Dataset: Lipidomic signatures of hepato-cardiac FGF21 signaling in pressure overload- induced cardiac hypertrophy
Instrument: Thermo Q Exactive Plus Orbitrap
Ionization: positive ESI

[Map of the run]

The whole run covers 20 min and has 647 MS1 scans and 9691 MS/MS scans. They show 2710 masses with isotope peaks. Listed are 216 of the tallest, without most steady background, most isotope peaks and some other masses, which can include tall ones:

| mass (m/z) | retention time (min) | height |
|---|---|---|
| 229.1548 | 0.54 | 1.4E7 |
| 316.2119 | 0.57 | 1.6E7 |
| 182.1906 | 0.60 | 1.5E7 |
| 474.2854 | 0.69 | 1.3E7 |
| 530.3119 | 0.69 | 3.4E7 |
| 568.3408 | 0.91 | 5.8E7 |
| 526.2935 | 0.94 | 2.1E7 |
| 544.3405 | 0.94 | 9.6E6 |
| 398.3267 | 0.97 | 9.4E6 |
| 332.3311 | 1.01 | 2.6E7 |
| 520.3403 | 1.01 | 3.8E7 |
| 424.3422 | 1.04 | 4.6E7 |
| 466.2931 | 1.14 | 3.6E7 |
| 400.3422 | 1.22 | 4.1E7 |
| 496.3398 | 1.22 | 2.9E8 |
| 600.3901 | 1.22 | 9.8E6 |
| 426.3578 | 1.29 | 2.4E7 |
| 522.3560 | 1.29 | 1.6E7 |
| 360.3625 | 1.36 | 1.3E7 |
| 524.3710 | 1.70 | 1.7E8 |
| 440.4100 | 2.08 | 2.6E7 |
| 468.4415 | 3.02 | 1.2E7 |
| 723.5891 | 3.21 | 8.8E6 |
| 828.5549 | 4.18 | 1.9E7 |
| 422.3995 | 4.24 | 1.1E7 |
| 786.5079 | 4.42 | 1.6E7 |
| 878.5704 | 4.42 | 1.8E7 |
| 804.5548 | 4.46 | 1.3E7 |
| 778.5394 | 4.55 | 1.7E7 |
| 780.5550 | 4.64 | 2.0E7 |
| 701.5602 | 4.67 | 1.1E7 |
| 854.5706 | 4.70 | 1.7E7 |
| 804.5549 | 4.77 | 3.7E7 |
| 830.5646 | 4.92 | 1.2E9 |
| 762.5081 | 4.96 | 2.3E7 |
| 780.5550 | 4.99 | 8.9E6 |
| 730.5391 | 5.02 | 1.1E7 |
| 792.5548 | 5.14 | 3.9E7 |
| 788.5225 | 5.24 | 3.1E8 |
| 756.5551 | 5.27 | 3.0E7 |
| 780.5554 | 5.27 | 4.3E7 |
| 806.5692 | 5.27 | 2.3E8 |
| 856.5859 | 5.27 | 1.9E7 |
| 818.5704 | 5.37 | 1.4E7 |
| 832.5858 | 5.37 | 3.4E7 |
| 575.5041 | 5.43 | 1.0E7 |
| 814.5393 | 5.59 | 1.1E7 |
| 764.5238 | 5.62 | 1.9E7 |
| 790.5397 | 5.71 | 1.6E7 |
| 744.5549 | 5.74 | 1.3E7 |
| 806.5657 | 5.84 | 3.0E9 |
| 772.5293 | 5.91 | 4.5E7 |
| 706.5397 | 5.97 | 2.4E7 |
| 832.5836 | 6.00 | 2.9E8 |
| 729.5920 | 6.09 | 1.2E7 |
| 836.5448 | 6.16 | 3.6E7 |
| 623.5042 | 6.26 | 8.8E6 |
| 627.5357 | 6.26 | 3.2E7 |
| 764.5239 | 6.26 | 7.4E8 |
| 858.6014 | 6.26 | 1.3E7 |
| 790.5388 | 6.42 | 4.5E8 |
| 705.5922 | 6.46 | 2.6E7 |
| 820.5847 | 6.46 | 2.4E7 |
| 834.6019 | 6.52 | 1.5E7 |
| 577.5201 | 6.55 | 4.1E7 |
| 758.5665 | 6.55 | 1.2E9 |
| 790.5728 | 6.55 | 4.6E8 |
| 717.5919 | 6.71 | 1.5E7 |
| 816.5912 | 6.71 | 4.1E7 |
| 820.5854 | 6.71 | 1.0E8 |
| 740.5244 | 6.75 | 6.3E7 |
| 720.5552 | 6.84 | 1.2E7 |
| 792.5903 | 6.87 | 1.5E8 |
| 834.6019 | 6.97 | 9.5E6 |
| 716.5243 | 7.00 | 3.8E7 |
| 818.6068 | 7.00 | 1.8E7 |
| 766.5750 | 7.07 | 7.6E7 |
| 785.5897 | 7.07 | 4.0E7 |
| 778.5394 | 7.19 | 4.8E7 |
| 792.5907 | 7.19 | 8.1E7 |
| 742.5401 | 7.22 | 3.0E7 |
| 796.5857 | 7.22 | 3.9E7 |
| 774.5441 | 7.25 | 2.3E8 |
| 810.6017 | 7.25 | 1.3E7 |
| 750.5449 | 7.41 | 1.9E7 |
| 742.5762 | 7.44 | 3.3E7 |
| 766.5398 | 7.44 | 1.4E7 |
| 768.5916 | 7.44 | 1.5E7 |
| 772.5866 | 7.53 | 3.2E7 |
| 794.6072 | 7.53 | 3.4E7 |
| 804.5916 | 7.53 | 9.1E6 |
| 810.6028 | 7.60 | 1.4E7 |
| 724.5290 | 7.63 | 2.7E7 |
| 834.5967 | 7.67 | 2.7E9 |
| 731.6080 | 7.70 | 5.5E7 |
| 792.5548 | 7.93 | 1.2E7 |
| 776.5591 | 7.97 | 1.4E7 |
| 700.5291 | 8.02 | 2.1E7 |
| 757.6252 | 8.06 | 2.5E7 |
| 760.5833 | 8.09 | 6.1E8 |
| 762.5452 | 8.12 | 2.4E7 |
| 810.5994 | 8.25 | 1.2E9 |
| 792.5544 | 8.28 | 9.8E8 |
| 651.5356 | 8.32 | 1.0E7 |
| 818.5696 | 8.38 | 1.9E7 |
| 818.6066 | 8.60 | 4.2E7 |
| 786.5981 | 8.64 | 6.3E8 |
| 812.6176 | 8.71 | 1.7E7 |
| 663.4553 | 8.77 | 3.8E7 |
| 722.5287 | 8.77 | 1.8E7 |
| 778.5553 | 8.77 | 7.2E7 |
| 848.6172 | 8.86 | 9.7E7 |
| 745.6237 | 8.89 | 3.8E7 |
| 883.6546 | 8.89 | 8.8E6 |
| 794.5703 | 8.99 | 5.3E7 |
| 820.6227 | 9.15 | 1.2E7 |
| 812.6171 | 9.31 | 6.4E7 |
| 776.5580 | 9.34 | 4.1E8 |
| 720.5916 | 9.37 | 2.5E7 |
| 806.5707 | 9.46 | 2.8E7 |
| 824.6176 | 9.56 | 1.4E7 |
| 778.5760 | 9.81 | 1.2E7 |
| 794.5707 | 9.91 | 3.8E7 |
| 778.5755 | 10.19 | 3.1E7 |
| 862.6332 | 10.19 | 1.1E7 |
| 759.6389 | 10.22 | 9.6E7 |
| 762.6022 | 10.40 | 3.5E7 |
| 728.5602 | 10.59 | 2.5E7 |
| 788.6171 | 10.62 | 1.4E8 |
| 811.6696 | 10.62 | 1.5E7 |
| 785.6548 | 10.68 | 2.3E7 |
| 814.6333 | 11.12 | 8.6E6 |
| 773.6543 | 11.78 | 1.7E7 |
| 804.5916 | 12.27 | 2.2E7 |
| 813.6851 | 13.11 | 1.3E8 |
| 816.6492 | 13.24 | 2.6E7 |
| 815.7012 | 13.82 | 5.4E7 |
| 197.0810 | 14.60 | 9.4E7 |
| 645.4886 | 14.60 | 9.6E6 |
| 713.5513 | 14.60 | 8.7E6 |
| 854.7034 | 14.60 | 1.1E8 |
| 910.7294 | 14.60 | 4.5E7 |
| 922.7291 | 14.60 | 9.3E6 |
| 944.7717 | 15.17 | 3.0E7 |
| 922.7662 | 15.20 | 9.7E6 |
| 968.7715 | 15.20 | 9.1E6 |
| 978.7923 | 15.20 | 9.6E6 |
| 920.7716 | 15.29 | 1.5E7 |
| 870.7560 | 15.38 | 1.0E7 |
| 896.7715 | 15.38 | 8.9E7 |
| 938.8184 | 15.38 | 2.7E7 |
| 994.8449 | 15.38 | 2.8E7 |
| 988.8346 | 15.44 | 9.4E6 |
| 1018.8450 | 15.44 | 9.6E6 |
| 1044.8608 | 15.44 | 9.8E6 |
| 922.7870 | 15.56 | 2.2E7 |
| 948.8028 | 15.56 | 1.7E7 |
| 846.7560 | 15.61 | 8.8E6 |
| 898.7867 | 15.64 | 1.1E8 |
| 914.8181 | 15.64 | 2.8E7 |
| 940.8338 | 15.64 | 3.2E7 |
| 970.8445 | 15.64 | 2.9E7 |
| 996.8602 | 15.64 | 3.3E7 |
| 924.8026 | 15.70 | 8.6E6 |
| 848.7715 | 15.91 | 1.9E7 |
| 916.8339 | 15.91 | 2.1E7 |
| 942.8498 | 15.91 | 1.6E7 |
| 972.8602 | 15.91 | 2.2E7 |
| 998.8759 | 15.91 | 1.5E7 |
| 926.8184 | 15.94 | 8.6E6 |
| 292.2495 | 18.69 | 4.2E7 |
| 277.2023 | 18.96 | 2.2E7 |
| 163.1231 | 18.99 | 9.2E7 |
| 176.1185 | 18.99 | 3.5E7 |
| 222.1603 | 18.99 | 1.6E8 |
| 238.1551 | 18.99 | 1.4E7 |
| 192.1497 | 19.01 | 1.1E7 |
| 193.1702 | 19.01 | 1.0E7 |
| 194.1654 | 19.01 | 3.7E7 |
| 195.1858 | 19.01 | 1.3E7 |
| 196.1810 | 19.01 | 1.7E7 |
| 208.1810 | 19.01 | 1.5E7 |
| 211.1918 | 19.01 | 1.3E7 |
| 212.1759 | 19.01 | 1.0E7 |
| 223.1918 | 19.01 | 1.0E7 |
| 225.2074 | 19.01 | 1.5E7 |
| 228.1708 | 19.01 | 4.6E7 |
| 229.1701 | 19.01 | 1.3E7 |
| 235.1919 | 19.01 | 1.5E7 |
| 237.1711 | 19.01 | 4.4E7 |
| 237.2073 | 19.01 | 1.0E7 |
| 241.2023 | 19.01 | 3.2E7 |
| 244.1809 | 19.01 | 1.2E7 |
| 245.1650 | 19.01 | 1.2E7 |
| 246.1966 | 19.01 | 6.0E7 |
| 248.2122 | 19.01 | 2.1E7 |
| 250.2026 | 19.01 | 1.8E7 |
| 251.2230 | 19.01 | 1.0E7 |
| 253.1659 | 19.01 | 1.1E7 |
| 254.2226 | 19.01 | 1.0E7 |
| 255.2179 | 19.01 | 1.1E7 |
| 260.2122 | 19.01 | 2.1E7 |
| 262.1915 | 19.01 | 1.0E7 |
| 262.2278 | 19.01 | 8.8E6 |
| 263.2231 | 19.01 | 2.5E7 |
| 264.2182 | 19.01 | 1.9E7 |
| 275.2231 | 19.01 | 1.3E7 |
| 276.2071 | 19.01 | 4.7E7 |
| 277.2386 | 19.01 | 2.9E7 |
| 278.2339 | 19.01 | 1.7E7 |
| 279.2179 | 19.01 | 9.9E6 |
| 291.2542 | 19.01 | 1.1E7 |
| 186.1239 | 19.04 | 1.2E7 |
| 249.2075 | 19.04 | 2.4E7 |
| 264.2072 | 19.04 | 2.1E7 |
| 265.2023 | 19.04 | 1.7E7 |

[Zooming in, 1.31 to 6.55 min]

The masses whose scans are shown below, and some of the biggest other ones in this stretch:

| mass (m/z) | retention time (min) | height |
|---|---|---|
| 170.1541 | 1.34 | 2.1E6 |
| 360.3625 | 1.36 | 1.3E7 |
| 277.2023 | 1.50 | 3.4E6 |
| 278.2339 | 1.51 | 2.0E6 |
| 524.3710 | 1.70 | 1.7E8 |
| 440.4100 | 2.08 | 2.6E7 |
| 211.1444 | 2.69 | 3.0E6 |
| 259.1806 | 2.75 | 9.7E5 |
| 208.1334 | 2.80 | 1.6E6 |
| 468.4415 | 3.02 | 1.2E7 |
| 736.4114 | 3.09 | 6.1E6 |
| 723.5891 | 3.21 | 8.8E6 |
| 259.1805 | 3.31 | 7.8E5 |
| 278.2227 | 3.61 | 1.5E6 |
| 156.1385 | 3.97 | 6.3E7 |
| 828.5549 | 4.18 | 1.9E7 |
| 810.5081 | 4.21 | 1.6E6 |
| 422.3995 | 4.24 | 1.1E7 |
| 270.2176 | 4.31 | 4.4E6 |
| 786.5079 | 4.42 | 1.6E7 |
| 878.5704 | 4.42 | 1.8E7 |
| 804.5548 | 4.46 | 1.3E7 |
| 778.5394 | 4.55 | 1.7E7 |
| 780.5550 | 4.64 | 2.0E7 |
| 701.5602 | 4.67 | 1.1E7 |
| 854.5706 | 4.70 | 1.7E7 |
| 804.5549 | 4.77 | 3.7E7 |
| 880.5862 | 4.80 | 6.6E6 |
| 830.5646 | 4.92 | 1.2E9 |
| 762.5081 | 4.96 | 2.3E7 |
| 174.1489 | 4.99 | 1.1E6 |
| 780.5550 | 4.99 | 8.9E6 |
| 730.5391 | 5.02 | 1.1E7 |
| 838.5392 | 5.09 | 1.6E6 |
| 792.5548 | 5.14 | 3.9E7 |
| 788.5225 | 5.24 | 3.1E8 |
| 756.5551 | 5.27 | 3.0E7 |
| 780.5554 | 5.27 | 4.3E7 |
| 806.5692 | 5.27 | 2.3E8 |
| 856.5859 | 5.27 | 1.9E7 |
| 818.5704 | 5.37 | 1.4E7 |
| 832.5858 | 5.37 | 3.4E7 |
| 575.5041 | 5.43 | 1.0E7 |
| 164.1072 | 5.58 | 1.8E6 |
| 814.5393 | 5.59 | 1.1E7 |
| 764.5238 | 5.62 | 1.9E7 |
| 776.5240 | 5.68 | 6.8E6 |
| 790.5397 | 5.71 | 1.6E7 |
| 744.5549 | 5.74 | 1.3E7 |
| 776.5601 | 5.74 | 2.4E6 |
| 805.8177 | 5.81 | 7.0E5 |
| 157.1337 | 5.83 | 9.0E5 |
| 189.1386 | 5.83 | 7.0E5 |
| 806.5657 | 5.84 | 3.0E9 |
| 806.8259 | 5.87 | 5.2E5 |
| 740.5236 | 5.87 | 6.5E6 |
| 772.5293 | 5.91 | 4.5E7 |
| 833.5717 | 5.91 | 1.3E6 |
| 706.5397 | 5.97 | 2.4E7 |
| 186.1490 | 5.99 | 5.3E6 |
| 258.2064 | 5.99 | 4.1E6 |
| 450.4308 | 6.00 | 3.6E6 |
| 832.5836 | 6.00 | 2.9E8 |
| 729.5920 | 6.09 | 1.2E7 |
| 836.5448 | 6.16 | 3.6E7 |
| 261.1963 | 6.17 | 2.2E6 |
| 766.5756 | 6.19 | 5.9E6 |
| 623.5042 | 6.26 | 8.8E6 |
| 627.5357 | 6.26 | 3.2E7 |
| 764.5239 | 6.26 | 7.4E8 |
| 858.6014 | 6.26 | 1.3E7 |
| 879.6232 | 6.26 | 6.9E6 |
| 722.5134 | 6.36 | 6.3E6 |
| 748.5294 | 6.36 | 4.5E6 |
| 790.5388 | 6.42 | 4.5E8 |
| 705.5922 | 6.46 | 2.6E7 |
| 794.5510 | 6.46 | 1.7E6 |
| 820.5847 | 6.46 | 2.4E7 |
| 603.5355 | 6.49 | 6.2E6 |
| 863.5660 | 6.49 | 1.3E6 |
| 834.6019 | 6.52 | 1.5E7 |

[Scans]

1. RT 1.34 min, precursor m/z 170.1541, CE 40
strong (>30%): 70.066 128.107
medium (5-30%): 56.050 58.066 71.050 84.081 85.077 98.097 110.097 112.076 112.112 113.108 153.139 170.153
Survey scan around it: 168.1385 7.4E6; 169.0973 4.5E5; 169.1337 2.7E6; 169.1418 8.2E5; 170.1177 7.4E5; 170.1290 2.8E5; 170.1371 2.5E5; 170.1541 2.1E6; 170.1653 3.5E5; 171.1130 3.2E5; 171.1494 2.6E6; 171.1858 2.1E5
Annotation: Ion C10H20NO+, likely [M+H]+ of C10H19NO; structure open. Estimated probability 0.73.
Fragment ions:
  56.050 = C3H6N+ (loss of C7H14O)
  58.066 = C3H8N+ (loss of C7H12O)
  70.066 = C4H8N+ (loss of C6H12O)
  71.050 = C4H7O+ (loss of C6H13N)
  84.081 = C5H10N+ (loss of C5H10O)
  98.097 = C6H12N+ (loss of C4H8O)
  110.097 = C7H12N+ (loss of C3H8O)
  112.076 = C6H10NO+ (loss of C4H10)
  112.112 = C7H14N+ (loss of C3H6O)
  128.107 = C7H14NO+ (loss of C3H6)
  170.153 = C10H20NO+ (precursor)

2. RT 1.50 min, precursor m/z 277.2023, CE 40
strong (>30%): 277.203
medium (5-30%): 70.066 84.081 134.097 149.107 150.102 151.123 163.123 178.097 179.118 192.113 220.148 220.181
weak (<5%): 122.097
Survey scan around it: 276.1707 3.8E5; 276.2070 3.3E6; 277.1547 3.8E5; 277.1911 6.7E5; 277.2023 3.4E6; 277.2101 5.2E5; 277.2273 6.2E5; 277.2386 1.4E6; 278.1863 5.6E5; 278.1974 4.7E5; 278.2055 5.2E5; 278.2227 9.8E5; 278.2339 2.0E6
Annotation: Small ions: 151.123 C9H15N2+, 149.107 C9H13N2+, 84.081 C5H10N+, 70.066 C4H8N+. Often a marker: 84.081 (lysine or pipecolate immonium), 70.066 (proline immonium); isomers are possible. No confident formula. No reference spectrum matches. The spectrum may be mixed.

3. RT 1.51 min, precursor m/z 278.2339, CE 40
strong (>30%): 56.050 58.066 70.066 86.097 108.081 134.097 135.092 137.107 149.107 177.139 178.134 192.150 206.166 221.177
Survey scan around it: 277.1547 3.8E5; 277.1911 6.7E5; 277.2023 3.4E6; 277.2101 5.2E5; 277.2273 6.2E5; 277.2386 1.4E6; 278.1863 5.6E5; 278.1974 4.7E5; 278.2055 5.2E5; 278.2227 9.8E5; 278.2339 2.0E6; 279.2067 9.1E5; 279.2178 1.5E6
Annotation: Small ions: 137.107 C8H13N2+, 86.097 C5H12N+, 70.066 C4H8N+, 58.066 C3H8N+, 56.050 C3H6N+. Often a marker: 86.097 (leucine or isoleucine immonium), 70.066 (proline immonium); isomers are possible. Tentative formulas, best first: C15H28N5+, score 0.38. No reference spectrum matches. The spectrum may be mixed.

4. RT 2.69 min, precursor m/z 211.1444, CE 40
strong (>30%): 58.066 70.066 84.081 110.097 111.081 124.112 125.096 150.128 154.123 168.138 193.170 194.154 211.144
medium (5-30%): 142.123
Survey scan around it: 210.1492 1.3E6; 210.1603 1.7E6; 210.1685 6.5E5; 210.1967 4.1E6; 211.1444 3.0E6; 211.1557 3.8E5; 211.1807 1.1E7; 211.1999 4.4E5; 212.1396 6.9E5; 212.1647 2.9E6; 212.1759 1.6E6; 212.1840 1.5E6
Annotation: Ion formula C11H19N2O2+; adduct and structure open. Estimated probability 0.92.
Fragment ions:
  58.066 = C3H8N+ (loss of C8H11NO2)
  70.066 = C4H8N+ (loss of C7H11NO2)
  84.081 = C5H10N+ (loss of C6H9NO2)
  110.097 = C7H12N+ (loss of C4H7NO2)
  111.081 = C7H11O+ (loss of C4H8N2O)
  124.112 = C8H14N+ (loss of C3H5NO2)
  125.096 = C8H13O+ (loss of C3H6N2O)
  142.123 = C8H16NO+ (loss of C3H3NO)
  150.128 = C10H16N+ (loss of CH3NO2)
  154.123 = C9H16NO+ (loss of C2H3NO)
  168.138 = C10H18NO+ (loss of HNCO)
  211.144 = C11H19N2O2+ (precursor)

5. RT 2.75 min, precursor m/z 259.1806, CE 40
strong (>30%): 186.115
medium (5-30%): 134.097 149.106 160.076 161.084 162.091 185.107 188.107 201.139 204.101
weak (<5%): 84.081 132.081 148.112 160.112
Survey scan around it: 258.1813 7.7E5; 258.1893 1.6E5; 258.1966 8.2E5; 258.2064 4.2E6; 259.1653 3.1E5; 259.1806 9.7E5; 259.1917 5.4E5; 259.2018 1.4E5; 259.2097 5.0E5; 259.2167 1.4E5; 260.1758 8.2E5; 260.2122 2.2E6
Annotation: No confident formula. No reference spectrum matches. The spectrum may be mixed.

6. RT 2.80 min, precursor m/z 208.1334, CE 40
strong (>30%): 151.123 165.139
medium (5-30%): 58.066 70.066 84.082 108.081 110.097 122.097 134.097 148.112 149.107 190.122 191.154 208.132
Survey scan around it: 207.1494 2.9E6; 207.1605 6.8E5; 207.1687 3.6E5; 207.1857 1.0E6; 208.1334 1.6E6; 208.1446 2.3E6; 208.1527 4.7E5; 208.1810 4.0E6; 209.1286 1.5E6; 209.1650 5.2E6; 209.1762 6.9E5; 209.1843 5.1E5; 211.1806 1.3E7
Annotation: Ion formula probably C12H18NO2+. The call may need more than this one scan. The spectrum may be mixed.

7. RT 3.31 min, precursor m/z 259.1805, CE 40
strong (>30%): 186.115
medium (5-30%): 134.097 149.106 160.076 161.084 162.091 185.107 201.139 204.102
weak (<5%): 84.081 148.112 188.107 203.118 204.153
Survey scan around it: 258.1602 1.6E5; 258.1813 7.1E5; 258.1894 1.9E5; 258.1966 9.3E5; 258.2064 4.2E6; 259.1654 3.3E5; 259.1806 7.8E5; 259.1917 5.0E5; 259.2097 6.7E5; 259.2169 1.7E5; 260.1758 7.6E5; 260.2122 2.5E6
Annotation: No confident formula. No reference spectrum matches. The spectrum may be mixed.

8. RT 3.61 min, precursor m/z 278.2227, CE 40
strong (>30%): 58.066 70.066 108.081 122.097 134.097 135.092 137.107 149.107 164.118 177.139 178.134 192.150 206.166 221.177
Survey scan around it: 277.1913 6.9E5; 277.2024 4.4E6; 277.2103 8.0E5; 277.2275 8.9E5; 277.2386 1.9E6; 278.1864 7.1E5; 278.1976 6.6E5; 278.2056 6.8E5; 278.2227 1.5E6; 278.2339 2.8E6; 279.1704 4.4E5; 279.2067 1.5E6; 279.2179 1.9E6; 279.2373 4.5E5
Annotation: Small ions: 149.107 C9H13N2+, 137.107 C8H13N2+, 108.081 C7H10N+, 70.066 C4H8N+, 58.066 C3H8N+. Often a marker: 70.066 (proline immonium); isomers are possible. No confident formula. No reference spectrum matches. The spectrum may be mixed.

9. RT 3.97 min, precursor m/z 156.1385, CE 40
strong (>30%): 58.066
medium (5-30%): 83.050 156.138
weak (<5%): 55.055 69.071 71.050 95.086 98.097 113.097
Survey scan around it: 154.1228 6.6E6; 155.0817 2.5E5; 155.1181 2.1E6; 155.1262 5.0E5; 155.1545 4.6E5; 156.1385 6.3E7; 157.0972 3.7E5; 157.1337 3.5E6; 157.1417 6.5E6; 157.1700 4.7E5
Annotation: Ion formula C9H18NO+; adduct and structure open. Estimated probability 1.00.
Fragment ions:
  58.066 = C3H8N+ (loss of C6H10O)
  83.050 = C5H7O+ (loss of C4H11N)
  95.086 = C7H11+ (loss of C2H7NO)
  156.138 = C9H18NO+ (precursor)

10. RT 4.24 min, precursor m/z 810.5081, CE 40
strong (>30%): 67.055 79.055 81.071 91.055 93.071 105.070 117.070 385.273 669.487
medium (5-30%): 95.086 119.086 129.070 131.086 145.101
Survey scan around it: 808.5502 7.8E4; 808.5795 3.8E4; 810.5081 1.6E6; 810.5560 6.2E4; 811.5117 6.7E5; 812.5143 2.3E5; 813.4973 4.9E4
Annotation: Ion formula C47H73NO8P+; adduct and structure open. Estimated probability 0.97.
Fragment ions:
  67.055 = C5H7+
  79.055 = C6H7+
  81.071 = C6H9+
  91.055 = C7H7+
  93.071 = C7H9+
  95.086 = C7H11+
  105.070 = C8H9+
  117.070 = C9H9+
  119.086 = C9H11+
  129.070 = C10H9+
  131.086 = C10H11+
  145.101 = C11H13+
  385.273 = C18H42O6P+

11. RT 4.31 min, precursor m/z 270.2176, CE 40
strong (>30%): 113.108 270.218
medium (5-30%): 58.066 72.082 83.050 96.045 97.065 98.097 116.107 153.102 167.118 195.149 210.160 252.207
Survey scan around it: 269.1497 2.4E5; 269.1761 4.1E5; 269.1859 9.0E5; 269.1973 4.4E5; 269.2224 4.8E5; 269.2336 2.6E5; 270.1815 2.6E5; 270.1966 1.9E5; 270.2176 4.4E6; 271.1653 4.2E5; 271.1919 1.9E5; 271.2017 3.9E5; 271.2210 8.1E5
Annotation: Best formula C14H27N3O2 as [M+H]+; not identified further.
Fragment ions:
  58.066 = C3H8N+
  72.082 = C4H10N+ (loss of C10H18N2O2)
  83.050 = C5H7O+ (loss of C9H21N3O)
  96.045 = C5H6NO+ (loss of C9H22N2O)
  97.065 = C6H9O+ (loss of C8H19N3O)
  98.097 = C6H12N+ (loss of C8H16N2O2)
  113.108 = C6H13N2+ (loss of C8H15NO2)
  116.107 = C6H14NO+ (loss of C8H14N2O)
  153.102 = C8H13N2O+ (loss of C6H15NO)
  167.118 = C9H15N2O+ (loss of C5H13NO)
  195.149 = C11H19N2O+ (loss of C3H9NO)
  252.207 = C14H26N3O+ (loss of H2O)
  270.218 = C14H28N3O2+ (precursor)

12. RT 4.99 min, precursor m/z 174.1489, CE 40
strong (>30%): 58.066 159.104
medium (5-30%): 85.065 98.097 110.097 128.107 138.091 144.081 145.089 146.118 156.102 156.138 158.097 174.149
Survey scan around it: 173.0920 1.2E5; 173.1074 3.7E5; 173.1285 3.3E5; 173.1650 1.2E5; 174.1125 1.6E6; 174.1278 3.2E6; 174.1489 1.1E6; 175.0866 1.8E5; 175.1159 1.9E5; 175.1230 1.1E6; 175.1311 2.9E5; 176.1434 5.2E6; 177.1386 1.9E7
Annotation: Ion C9H20NO2+, likely [M+H]+ of C9H19NO2; structure open. The spectrum may be mixed.

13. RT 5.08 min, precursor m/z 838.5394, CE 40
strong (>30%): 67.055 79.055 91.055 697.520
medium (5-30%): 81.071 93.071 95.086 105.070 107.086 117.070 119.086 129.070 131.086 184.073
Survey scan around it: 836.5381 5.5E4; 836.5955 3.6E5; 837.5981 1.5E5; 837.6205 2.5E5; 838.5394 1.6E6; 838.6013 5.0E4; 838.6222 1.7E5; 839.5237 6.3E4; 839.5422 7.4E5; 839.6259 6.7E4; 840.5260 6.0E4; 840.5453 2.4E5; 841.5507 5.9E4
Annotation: Ion formula C49H77NO8P+; adduct and structure open. Estimated probability 0.92.
Fragment ions:
  67.055 = C5H7+
  79.055 = C6H7+
  81.071 = C6H9+
  91.055 = C7H7+
  93.071 = C7H9+
  95.086 = C7H11+
  105.070 = C8H9+
  107.086 = C8H11+
  117.070 = C9H9+
  119.086 = C9H11+
  129.070 = C10H9+
  131.086 = C10H11+
  184.073 = C5H15NO4P+

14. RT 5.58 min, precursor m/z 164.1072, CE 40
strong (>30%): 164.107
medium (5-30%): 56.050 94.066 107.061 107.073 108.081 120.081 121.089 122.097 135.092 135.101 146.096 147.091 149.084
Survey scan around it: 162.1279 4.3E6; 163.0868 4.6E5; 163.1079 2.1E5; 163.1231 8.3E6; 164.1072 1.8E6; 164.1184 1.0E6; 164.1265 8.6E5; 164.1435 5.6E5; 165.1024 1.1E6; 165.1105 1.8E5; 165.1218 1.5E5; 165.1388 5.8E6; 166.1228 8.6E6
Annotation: Ion formula C10H14NO+; adduct and structure open. Estimated probability 0.92.
Fragment ions:
  56.050 = C3H6N+ (loss of C7H8O)
  94.066 = C6H8N+ (loss of C4H6O)
  107.073 = C7H9N+•
  108.081 = C7H10N+ (loss of C3H4O)
  121.089 = C8H11N+•
  146.096 = C10H12N+ (loss of H2O)
  149.084 = C9H11NO+•
  164.107 = C10H14NO+ (precursor)

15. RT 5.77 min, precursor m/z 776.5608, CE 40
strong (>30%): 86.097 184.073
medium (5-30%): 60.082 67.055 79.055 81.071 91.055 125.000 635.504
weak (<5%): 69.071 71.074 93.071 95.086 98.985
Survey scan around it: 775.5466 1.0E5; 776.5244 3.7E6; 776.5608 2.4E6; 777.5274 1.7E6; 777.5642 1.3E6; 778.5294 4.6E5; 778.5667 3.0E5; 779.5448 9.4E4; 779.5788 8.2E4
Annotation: Ion formula probably C45H79NO7P+.
Fragment ions:
  60.082 = C3H10N+
  67.055 = C5H7+
  69.071 = C5H9+
  79.055 = C6H7+
  81.071 = C6H9+
  86.097 = C5H12N+
  91.055 = C7H7+
  93.071 = C7H9+
  95.086 = C7H11+
  98.985 = H4O4P+
  125.000 = C2H6O4P+
  184.073 = C5H15NO4P+

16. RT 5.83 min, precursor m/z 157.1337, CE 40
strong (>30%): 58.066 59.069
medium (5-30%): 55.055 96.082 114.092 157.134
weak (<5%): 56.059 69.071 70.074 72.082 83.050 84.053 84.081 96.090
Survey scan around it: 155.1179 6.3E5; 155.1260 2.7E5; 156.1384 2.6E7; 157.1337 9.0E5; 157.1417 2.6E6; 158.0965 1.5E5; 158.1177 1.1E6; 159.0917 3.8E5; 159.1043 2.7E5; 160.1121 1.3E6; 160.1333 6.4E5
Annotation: Ion C8H17N2O+, likely [M+H]+ of C8H16N2O; structure open. Estimated probability 0.83. The spectrum may be mixed.
Fragment ions:
  55.055 = C4H7+ (loss of C4H10N2O)
  58.066 = C3H8N+ (loss of C5H9NO)
  96.082 = C6H10N+ (loss of C2H7NO)
  114.092 = C6H12NO+ (loss of C2H5N)
  157.134 = C8H17N2O+ (precursor)

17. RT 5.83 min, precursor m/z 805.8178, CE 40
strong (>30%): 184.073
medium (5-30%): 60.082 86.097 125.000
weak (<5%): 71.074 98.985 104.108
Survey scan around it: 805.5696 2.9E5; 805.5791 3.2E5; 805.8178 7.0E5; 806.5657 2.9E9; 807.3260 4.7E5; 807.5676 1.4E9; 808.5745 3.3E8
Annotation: Small ions: 86.097 C5H12N+, 60.082 C3H10N+. No confident formula. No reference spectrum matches.

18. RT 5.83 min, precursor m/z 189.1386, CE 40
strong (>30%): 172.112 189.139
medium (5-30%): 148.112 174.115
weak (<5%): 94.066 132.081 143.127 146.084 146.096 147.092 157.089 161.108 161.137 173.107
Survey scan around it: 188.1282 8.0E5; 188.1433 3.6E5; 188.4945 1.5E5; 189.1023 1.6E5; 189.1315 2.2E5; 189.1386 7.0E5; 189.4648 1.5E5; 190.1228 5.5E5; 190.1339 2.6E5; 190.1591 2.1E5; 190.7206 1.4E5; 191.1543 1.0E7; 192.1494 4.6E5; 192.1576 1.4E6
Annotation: Ion formula C12H17N2+; adduct and structure open. Estimated probability 0.93.
Fragment ions:
  94.066 = C6H8N+ (loss of C6H9N)
  132.081 = C9H10N+ (loss of C3H7N)
  147.092 = C9H11N2+ (loss of C3H6)
  148.112 = C10H14N+ (loss of C2H3N)
  161.108 = C10H13N2+ (loss of C2H4)
  172.112 = C12H14N+ (loss of NH3)
  173.107 = C11H13N2+ (loss of CH4)
  174.115 = C11H14N2+•
  189.139 = C12H17N2+ (precursor)

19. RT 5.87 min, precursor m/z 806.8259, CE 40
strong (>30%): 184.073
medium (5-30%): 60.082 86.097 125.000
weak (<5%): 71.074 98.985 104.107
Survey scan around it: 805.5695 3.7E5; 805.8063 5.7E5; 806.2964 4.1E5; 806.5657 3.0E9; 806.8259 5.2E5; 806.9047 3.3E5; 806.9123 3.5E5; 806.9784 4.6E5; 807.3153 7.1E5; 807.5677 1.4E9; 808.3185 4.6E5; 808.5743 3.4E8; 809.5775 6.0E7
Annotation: Small ions: 86.097 C5H12N+, 60.082 C3H10N+. No confident formula. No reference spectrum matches. The spectrum may be mixed.

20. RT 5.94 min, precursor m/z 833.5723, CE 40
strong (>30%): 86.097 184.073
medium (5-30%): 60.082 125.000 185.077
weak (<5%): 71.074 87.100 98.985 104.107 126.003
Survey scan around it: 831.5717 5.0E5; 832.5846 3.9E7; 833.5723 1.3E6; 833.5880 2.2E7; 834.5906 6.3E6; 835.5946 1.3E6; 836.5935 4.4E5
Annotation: Ion formula probably C44H83NO11P+. The selected precursor is its M+1 isotope peak. Estimated probability 0.67. The spectrum may be mixed.

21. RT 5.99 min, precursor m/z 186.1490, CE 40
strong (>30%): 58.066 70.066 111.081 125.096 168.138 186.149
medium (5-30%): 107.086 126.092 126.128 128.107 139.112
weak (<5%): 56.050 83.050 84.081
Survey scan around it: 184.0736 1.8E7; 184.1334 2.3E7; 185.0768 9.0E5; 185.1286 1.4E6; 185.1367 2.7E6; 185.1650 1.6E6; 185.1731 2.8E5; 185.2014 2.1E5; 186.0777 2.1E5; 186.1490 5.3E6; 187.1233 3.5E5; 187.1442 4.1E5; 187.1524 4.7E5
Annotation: Ion formula C10H20NO2+; adduct and structure open. Estimated probability 0.99.
Fragment ions:
  56.050 = C3H6N+ (loss of C7H14O2)
  58.066 = C3H8N+ (loss of C7H12O2)
  70.066 = C4H8N+ (loss of C6H12O2)
  84.081 = C5H10N+ (loss of C5H10O2)
  107.086 = C8H11+
  111.081 = C7H11O+ (loss of C3H9NO)
  125.096 = C8H13O+ (loss of C2H7NO)
  126.092 = C7H12NO+ (loss of C3H8O)
  126.128 = C8H16N+ (loss of C2H4O2)
  128.107 = C7H14NO+ (loss of C3H6O)
  139.112 = C9H15O+ (loss of CH5NO)
  168.138 = C10H18NO+ (loss of H2O)
  186.149 = C10H20NO2+ (precursor)

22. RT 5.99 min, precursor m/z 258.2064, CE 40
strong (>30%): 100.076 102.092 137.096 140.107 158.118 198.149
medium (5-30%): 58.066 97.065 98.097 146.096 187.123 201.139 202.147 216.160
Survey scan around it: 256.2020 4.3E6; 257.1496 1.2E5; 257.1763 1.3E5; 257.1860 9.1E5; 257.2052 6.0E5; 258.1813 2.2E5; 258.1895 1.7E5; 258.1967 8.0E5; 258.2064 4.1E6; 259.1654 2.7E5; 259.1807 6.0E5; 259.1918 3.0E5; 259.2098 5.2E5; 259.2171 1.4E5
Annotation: Precursor loses C3H6 to 216.160. Tentative formulas, best first: C14H28NO3+, score 0.80. Top candidate: [M+H]+ of C14H27NO3. Under C14H28NO3+: fragments: 216.160 C11H22NO3+, 198.149 C11H20NO2+, 158.118 C8H16NO2+, 140.107 C8H14NO+, 137.096 C9H13O+, 102.092 C5H12NO+, 100.076 C5H10NO+, 98.097 C6H12N+, 97.065 C6H9O+, 58.066 C3H8N+. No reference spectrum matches.

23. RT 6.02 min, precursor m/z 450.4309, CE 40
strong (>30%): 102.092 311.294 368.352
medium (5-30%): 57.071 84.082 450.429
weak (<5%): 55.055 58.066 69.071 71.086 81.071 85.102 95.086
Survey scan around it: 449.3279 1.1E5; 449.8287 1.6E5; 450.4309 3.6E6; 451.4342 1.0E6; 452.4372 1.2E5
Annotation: Ion formula C29H56NO2+; adduct and structure open. Estimated probability 0.97.
Fragment ions:
  57.071 = C4H9+
  84.082 = C5H10N+
  102.092 = C5H12NO+
  368.352 = C23H46NO2+ (loss of C6H10)
  450.429 = C29H56NO2+ (precursor)

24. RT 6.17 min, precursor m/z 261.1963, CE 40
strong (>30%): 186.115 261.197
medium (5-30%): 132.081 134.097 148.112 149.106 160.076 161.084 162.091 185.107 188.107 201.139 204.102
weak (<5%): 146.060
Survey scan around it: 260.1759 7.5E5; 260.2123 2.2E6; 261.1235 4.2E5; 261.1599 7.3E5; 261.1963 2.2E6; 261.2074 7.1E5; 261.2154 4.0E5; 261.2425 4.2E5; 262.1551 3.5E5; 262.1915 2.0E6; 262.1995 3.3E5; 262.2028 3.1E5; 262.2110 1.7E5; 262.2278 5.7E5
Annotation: Small ions: 148.112 C10H14N+, 132.081 C9H10N+. No confident formula. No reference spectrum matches. The spectrum may be mixed.

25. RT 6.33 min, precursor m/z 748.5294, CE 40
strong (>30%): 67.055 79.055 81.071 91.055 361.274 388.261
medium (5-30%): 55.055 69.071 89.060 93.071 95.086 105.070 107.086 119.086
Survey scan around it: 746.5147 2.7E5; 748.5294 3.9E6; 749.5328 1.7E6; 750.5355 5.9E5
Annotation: Ion formula C43H75NO7P+; adduct and structure open. Estimated probability 0.99.
Fragment ions:
  55.055 = C4H7+
  67.055 = C5H7+
  69.071 = C5H9+
  79.055 = C6H7+
  81.071 = C6H9+
  91.055 = C7H7+
  93.071 = C7H9+
  95.086 = C7H11+
  105.070 = C8H9+
  107.086 = C8H11+
  119.086 = C9H11+
  361.274 = C23H37O3+
  388.261 = C24H36O4+•

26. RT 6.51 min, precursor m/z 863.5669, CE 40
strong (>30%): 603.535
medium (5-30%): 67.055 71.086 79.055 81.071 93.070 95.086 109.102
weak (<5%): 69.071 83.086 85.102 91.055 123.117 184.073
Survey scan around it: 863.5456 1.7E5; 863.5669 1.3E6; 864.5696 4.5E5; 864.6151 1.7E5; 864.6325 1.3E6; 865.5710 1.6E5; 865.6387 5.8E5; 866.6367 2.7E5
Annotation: Ion C45H84O13P+, likely [M+H]+ of C45H83O13P; structure open. Estimated probability 0.94.
Fragment ions:
  67.055 = C5H7+
  69.071 = C5H9+
  71.086 = C5H11+
  79.055 = C6H7+
  81.071 = C6H9+
  91.055 = C7H7+
  93.070 = C7H9+
  95.086 = C7H11+
  109.102 = C8H13+
  603.535 = C39H71O4+

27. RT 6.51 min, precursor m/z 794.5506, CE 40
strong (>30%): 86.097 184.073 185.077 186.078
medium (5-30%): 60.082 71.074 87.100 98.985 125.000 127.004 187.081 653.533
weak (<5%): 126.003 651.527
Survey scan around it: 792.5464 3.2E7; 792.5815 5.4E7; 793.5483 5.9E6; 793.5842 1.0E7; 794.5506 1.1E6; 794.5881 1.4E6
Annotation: Small ions: 86.097 C5H12N+, 60.082 C3H10N+. No confident formula. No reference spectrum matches. The spectrum may be mixed.

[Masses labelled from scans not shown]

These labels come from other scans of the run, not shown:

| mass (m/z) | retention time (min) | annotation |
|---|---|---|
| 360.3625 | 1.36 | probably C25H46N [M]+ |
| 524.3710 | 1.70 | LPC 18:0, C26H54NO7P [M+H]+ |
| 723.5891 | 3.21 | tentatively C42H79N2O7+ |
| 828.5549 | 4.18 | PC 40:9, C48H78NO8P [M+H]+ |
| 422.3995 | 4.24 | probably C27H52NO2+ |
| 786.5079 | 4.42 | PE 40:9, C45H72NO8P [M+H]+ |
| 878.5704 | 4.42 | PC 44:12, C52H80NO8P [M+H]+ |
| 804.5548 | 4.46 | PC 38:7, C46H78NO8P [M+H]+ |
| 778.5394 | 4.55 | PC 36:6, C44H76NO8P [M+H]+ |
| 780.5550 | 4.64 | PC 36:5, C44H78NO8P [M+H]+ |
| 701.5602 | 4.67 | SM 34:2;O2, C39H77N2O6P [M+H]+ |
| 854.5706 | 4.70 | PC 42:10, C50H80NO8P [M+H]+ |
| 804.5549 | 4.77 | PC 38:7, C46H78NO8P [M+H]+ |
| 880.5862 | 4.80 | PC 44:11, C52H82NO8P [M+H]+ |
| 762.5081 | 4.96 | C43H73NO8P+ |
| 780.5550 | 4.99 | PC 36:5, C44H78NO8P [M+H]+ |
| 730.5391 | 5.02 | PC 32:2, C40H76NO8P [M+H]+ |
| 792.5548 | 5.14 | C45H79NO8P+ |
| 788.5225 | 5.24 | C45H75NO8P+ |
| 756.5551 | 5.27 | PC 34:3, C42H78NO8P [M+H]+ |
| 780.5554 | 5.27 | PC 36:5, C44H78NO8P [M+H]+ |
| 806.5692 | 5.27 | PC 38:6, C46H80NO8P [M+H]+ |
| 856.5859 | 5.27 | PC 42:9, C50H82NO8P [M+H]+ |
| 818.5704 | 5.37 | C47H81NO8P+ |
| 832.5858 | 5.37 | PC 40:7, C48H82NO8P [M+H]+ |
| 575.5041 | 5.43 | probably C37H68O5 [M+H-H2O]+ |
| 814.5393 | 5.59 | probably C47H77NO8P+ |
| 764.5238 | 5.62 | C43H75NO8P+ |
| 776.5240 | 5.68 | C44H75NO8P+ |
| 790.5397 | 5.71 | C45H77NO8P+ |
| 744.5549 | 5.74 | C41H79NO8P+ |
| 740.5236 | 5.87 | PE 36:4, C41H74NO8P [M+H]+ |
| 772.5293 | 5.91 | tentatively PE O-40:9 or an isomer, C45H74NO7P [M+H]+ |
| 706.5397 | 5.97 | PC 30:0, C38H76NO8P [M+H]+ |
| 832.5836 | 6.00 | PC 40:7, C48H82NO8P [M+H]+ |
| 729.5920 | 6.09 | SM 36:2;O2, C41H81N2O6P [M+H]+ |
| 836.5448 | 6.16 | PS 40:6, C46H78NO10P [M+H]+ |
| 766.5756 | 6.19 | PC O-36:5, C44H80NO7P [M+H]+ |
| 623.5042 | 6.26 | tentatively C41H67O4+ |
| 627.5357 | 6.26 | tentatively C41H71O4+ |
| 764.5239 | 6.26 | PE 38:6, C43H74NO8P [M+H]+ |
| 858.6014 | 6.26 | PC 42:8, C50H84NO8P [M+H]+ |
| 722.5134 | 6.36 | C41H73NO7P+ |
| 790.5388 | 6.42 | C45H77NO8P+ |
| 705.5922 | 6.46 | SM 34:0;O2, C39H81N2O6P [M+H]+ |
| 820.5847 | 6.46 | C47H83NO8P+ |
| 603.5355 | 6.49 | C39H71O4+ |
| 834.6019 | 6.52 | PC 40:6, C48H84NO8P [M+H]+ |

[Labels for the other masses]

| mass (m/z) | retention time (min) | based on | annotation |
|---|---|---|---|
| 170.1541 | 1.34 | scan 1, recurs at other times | probably C10H19NO [M+H]+ (perhaps background, or a peak's tail) |
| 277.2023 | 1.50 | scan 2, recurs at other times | not assigned (perhaps background, or a peak's tail) |
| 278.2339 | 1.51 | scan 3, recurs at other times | not assigned (perhaps background, or a peak's tail) |
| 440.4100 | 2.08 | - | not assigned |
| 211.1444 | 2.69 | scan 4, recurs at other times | C11H19N2O2+ (perhaps background, or a peak's tail) |
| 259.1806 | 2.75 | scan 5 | not assigned |
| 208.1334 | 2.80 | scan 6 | tentatively C12H18NO2+ (the spectrum may be mixed) |
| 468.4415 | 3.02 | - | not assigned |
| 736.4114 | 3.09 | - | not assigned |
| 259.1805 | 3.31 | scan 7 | not assigned |
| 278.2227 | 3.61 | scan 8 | not assigned |
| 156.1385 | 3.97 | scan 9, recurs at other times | C9H18NO+ (perhaps background, or a peak's tail) |
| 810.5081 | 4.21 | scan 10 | C47H73NO8P+ |
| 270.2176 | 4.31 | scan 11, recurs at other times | probably C14H27N3O2 [M+H]+ (perhaps background, or a peak's tail) |
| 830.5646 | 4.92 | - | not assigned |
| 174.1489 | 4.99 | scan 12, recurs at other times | probably C9H19NO2 [M+H]+ (the spectrum may be mixed) (perhaps background, or a peak's tail) |
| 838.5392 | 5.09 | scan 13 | C49H77NO8P+ |
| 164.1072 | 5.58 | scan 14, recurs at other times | C10H14NO+ (perhaps background, or a peak's tail) |
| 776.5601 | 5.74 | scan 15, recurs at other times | tentatively C45H79NO7P+ (perhaps background, or a peak's tail) |
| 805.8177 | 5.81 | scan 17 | not assigned |
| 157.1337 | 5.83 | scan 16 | probably C8H16N2O [M+H]+ (the spectrum may be mixed) |
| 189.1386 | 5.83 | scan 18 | C12H17N2+ |
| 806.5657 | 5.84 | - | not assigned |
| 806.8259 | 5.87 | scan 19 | not assigned |
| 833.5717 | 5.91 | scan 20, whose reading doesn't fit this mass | not assigned |
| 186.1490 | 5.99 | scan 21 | C10H20NO2+ |
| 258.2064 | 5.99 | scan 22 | not assigned |
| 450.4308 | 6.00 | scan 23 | C29H56NO2+ |
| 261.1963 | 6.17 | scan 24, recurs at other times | not assigned (perhaps background, or a peak's tail) |
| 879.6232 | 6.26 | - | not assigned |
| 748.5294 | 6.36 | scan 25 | C43H75NO7P+ |
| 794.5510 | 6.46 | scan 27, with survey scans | probably an isotope peak of 790.5388 |
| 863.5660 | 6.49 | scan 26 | probably C45H83O13P [M+H]+ |